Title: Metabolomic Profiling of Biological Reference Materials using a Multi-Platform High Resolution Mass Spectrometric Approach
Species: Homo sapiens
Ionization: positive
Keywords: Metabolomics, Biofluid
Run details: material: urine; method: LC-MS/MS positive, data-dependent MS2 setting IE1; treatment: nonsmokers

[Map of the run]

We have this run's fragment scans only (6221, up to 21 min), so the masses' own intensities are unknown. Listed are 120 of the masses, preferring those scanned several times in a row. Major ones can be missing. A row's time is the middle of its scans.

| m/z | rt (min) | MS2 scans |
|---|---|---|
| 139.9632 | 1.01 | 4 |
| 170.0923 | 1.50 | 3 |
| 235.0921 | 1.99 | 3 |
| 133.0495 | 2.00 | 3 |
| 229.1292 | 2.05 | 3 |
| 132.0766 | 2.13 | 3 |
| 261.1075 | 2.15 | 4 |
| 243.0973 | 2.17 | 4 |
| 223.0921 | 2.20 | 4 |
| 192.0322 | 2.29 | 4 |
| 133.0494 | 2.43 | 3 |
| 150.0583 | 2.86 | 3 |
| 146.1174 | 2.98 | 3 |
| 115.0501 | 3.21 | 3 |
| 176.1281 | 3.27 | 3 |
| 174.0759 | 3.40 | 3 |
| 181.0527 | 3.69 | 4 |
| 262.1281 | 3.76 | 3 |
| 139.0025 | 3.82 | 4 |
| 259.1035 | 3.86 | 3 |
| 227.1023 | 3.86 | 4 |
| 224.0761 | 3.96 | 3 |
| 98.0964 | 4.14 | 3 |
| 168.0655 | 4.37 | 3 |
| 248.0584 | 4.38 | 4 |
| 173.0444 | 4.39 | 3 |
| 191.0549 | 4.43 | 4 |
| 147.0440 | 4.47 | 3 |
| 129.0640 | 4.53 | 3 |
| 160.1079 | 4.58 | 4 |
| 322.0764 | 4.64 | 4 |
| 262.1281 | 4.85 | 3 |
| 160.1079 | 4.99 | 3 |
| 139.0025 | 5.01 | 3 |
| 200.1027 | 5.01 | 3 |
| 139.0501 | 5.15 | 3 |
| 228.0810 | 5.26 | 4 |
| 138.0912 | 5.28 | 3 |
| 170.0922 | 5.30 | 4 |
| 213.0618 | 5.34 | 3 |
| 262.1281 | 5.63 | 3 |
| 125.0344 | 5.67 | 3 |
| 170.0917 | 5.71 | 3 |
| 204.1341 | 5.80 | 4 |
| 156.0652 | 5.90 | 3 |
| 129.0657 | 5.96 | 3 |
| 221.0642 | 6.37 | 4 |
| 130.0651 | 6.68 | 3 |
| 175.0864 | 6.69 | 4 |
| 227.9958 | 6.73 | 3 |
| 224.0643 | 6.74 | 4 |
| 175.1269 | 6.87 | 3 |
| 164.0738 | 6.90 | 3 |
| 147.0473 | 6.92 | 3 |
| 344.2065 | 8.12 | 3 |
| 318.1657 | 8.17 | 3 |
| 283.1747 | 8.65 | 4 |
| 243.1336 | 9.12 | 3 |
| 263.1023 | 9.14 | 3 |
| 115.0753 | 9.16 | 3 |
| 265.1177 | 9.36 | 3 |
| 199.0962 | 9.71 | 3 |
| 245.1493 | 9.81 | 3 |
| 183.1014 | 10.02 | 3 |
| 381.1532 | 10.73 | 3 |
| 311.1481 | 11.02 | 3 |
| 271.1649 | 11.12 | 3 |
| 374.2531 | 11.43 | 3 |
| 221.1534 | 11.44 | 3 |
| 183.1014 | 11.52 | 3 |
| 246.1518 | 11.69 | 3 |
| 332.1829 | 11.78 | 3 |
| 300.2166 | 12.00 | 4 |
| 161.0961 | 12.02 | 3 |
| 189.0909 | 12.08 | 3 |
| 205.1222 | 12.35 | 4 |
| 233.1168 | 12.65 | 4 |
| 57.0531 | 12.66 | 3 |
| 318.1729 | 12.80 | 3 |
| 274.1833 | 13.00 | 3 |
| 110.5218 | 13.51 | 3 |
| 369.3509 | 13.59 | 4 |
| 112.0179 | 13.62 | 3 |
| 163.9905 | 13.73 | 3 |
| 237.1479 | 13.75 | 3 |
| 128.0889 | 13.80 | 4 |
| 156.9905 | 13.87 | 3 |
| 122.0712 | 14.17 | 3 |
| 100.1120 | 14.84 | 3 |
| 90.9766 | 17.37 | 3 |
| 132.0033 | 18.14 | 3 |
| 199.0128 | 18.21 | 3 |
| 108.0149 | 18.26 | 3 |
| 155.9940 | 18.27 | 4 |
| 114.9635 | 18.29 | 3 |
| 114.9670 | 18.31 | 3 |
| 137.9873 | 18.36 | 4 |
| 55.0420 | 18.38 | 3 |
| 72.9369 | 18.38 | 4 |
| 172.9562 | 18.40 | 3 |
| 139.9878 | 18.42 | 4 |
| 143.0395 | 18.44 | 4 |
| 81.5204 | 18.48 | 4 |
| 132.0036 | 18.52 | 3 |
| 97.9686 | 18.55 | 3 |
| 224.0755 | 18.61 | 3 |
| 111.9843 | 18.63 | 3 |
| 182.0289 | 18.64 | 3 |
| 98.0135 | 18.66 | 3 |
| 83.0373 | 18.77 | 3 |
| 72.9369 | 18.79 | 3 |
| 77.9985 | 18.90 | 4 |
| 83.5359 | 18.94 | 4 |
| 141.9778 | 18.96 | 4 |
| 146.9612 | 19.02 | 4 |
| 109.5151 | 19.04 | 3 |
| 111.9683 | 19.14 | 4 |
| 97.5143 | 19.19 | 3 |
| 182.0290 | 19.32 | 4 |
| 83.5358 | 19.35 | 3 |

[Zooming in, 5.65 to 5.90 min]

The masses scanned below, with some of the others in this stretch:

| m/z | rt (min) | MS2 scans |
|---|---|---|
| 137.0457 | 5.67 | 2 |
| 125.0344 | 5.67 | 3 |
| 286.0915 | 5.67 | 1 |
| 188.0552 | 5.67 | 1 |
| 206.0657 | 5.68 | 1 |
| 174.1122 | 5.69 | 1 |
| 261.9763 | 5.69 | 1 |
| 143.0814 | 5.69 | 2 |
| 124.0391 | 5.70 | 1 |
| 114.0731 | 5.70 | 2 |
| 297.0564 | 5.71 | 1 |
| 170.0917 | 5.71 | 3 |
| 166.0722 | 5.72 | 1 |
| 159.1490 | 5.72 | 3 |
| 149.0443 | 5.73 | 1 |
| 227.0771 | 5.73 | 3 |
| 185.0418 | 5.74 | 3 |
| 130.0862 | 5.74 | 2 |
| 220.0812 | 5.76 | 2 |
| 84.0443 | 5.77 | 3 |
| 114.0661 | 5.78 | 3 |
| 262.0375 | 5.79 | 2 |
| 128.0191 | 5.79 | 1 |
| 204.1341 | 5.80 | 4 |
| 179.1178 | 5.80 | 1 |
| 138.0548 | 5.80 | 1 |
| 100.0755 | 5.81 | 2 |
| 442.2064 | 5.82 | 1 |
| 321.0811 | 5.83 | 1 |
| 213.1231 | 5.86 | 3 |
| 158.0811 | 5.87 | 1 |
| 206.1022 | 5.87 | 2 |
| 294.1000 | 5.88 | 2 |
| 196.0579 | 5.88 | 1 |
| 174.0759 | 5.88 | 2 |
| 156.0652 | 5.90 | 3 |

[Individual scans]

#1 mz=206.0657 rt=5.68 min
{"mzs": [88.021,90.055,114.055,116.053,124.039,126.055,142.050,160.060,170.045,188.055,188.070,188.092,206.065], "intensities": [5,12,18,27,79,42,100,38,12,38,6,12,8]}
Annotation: C7H12NO6+; most likely C7H11NO6 as [M+H]+. No structure assigned. Confidence 0.97. Class: Carboxylic acids and derivatives.
Chance of each structure for C7H11NO6 [M+H]+: 4-[[(1S)-1-carboxyethyl]amino]-3-hydroxy-4-oxobutanoic acid, CC(NC(=O)C(O)CC(=O)O)C(=O)O (0.16); 4-aminobutane-1,1,4-tricarboxylic acid, NC(CCC(C(=O)O)C(=O)O)C(=O)O (0.04); not listed (0.80)

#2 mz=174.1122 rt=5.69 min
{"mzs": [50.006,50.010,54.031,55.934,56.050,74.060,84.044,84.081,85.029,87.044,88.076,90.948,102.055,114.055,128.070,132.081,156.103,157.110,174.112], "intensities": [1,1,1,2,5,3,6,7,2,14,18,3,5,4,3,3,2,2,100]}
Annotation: Assigned ions: 88.076 C4H10NO+, 87.044 C4H7O2+. C8H16NO3+; most likely C8H15NO3 as [M+H]+. No structure assigned. Confidence 0.70.

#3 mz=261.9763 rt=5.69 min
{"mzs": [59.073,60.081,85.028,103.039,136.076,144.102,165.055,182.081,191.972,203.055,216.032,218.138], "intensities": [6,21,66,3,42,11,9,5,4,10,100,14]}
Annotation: By mass alone: 60.081 C3H10N+. No formula scored well. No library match.

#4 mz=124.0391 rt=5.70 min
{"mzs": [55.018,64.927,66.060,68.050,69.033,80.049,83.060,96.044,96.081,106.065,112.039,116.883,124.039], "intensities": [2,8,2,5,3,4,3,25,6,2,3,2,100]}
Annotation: Losses from the precursor: CO to 96.044, CO2 to 80.049. C6H6NO2+; most likely C6H5NO2 as [M+H]+. No structure assigned. Confidence 0.75.

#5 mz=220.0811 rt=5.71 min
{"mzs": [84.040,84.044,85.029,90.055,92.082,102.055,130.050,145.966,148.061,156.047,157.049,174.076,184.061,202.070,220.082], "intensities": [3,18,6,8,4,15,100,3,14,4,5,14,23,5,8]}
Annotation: C8H14NO6+; most likely C8H13NO6 as [M+H]+. No structure assigned. Confidence 0.98.
Chance of each structure for C8H13NO6 [M+H]+: N-lactoylglutamic acid, CC(O)C(=O)NC(CCC(=O)O)C(=O)O (0.49); not listed (0.51)

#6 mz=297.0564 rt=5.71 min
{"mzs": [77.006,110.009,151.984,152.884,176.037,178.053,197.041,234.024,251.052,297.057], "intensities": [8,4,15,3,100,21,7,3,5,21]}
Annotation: Assigned ions: 178.053 C6H12NO3S+, 176.037 C6H10NO3S+, 151.984 C3H6NO2S2+, 77.006 C2H5OS+. C9H17N2O5S2+; most likely C9H16N2O5S2 as [M+H]+. No structure assigned. Confidence 0.77. Class: Carboxylic acids and derivatives.
Chance of each structure for C9H16N2O5S2 [M+H]+: CCC(=O)NC(CSSCC(N)C(=O)O)C(=O)O (in silico) (0.11); CC(=O)COC(=O)C(N)CSSCC(N)C(=O)O (0.09); not listed (0.80)

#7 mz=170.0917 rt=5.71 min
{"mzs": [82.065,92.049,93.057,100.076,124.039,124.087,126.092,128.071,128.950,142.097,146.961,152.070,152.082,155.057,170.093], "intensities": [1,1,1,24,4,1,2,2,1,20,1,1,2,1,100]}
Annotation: C7H12N3O2+; most likely C7H11N3O2 as [M+H]+. No structure assigned. Confidence 0.95.

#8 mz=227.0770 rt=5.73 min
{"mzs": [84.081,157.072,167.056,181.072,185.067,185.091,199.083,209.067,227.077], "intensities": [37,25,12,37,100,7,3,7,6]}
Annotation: Losses from the precursor: C2H2O to 185.067, CH2O2 to 181.072, C2H4O2 to 167.056. Assigned product ions: 185.067 C6H9N4O3+, 181.072 C7H9N4O2+. [M+H]+ of C8H10N4O4, probably 5-Acetylamino-6-formylamino-3-methyluracil, CC(=O)Nc1c(NC=O)[nH]c(=O)n(C)c1=O. Confidence 0.78.
Chance of each structure for C8H10N4O4 [M+H]+: 5-Acetylamino-6-formylamino-3-methyluracil, CC(=O)Nc1c(NC=O)[nH]c(=O)n(C)c1=O (0.78); not listed (0.22)

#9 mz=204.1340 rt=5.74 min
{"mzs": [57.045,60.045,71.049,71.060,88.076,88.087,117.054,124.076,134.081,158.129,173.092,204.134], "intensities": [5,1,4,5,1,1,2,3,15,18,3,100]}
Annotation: Fragment formulas: 158.129 C7H16N3O+, 134.081 C5H12NO3+, 71.060 C3H7N2+. C8H18N3O3+; most likely C8H17N3O3 as [M+H]+. No structure assigned. Confidence 0.98.
Chance of each structure for C8H17N3O3 [M+H]+: CN=C(NC)NCCCC(O)C(=O)O (in silico) (0.22); not listed (0.78)

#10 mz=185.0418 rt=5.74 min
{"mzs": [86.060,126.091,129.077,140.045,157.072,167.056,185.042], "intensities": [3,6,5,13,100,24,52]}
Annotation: Best ion formula, uncertain: C6H10NaO5+. This ion alone may not settle the call.

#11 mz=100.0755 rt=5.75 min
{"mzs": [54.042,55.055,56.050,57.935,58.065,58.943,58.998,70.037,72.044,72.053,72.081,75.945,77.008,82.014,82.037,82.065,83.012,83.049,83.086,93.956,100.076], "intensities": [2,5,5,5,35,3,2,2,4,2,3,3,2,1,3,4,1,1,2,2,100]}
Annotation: Ion formula C5H10NO+; adduct and structure open. Confidence 1.00.

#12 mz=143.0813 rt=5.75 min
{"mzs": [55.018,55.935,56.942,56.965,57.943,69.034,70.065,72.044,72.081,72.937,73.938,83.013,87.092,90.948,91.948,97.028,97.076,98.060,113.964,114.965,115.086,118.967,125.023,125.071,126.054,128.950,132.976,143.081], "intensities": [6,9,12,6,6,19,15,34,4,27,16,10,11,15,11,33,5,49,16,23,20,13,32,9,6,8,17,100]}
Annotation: Ion formula C6H11N2O2+; adduct and structure open. Confidence 1.00.

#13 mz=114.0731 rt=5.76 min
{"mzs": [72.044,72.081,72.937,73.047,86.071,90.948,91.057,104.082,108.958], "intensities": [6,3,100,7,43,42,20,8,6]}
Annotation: No formula scored well. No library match.

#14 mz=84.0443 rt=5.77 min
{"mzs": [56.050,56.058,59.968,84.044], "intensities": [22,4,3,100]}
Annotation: Ion formula C4H6NO+; adduct and structure open. Possibly formed in the source. Confidence 0.98.

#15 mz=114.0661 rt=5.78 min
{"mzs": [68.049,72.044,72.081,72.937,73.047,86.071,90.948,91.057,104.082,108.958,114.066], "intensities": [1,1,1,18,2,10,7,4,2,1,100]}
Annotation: Losses from the precursor: CO to 86.071. Best ion formula, uncertain: C4H8N3O+. Possibly formed in the source.

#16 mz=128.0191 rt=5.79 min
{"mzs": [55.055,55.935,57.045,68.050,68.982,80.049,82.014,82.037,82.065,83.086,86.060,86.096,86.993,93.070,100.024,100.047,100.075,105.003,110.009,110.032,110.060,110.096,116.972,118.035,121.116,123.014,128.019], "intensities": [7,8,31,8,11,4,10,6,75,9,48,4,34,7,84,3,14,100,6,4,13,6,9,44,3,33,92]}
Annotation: Reads as magnesium adduct ion (MgC3H6NO3+). Confidence 0.67.

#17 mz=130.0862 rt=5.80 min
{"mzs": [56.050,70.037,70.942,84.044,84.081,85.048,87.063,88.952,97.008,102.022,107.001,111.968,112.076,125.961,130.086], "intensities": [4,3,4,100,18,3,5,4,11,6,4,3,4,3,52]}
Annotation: Peaks explained: 112.076 C6H10NO+, 84.081 C5H10N+, 84.044 C4H6NO+. Ion formula C6H12NO2+; adduct and structure open. Possibly formed in the source. Confidence 1.00.

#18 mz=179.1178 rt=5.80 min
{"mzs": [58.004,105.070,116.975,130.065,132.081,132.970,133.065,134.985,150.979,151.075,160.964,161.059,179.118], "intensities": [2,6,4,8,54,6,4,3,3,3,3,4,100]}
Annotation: Fragments: 132.081 C9H10N+, 130.065 C9H8N+, 105.070 C8H9+. Ion formula C10H15N2O+; adduct and structure open. Confidence 0.99.

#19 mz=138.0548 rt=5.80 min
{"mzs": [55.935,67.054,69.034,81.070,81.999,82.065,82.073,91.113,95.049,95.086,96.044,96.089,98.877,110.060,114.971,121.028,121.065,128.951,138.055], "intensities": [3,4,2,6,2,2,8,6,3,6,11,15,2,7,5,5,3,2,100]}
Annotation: Losses from the precursor: NH3 to 121.028, CO to 110.060, C2H2O to 96.044, HNCO to 95.049. Ion formula C7H8NO2+; adduct and structure open.

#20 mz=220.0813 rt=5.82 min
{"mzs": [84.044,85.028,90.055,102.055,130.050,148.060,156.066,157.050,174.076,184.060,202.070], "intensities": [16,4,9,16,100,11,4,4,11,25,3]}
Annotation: C8H14NO6+; most likely C8H13NO6 as [M+H]+. No structure assigned. Confidence 1.00.
Chance of each structure for C8H13NO6 [M+H]+: N-lactoylglutamic acid, CC(O)C(=O)NC(CCC(=O)O)C(=O)O (0.49); not listed (0.51)

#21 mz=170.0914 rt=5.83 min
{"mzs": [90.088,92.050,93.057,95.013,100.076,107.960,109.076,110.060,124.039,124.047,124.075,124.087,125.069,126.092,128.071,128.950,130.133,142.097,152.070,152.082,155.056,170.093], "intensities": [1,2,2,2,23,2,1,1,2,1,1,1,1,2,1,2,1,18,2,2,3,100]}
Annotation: Peaks explained: 152.082 C7H10N3O+, 142.097 C6H12N3O+, 124.039 C6H6NO2+, 100.076 C5H10NO+, 95.013 C5H3O2+, 92.050 C6H6N+. C7H12N3O2+; most likely C7H11N3O2 as [M+H]+. No structure assigned. Confidence 0.93.

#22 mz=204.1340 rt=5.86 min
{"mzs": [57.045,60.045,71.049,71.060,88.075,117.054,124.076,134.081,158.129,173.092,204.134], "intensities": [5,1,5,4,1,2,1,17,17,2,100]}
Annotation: C8H18N3O3+; most likely C8H17N3O3 as [M+H]+. No structure assigned. Confidence 0.98.
Chance of each structure for C8H17N3O3 [M+H]+: CN=C(NC)NCCCC(O)C(=O)O (in silico) (0.22); not listed (0.78)

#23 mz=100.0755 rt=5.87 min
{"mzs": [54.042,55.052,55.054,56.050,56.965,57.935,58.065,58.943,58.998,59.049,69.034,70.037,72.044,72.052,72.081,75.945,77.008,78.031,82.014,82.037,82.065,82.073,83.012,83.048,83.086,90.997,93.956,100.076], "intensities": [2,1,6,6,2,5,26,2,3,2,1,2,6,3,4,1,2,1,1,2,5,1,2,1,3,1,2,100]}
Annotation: Fragments: 72.044 C3H6NO+, 58.065 C3H8N+. Ion formula C5H10NO+; adduct and structure open. Confidence 1.00.

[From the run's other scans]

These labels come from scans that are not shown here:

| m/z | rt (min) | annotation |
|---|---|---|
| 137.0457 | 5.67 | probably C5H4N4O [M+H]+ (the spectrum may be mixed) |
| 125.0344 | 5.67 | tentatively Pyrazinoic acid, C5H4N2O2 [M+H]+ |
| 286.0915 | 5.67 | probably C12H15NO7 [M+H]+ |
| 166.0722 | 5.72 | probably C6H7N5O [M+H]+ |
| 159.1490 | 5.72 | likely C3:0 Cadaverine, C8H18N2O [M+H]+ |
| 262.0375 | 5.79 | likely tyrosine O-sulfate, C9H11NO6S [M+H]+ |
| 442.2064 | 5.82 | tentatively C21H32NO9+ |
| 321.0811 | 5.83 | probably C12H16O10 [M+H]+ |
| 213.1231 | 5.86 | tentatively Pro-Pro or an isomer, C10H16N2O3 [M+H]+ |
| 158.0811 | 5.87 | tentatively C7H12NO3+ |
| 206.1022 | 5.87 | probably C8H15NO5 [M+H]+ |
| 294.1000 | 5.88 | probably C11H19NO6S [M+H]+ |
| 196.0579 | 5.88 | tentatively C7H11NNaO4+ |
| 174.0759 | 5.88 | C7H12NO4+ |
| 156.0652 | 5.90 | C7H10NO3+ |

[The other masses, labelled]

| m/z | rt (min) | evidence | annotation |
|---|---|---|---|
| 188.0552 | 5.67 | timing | probably [M+H-H2O]+ of the molecule that gives 206.0657 (C7H11NO6) |
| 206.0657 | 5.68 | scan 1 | probably C7H11NO6 [M+H]+ |
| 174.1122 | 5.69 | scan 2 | probably C8H15NO3 [M+H]+ |
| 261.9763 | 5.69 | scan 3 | unlabelled |
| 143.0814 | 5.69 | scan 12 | C6H11N2O2+ |
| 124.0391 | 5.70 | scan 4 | probably C6H5NO2 [M+H]+ |
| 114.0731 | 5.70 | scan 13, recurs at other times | unlabelled (perhaps background, or a peak's tail) |
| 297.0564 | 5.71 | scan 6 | probably C9H16N2O5S2 [M+H]+ |
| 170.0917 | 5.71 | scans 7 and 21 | probably C7H11N3O2 [M+H]+ |
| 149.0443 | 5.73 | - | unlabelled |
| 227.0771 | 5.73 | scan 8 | likely 5-Acetylamino-6-formylamino-3-methyluracil, C8H10N4O4 [M+H]+ |
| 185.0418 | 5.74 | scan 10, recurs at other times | tentatively C6H10NaO5+ (perhaps background, or a peak's tail) |
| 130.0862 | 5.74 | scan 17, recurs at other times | C6H12NO2+ (perhaps background, or a peak's tail) |
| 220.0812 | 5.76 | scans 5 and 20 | probably C8H13NO6 [M+H]+ |
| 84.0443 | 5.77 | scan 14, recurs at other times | C4H6NO+ (perhaps background, or a peak's tail) |
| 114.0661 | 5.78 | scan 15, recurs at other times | tentatively C4H8N3O+ (perhaps background, or a peak's tail) |
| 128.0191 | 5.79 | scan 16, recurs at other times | probably a magnesium adduct ion (perhaps background, or a peak's tail) |
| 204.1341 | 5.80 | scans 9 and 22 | probably C8H17N3O3 [M+H]+ |
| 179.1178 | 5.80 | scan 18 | C10H15N2O+ |
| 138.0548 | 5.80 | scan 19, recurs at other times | probably C7H8NO2+ (perhaps background, or a peak's tail) |
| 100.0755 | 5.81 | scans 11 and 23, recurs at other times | C5H10NO+ (perhaps background, or a peak's tail) |

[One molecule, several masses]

- At 5.68 min, 2 masses probably come from one molecule, C7H11NO6: 206.0657 [M+H]+ and 188.0552 [M+H-H2O]+.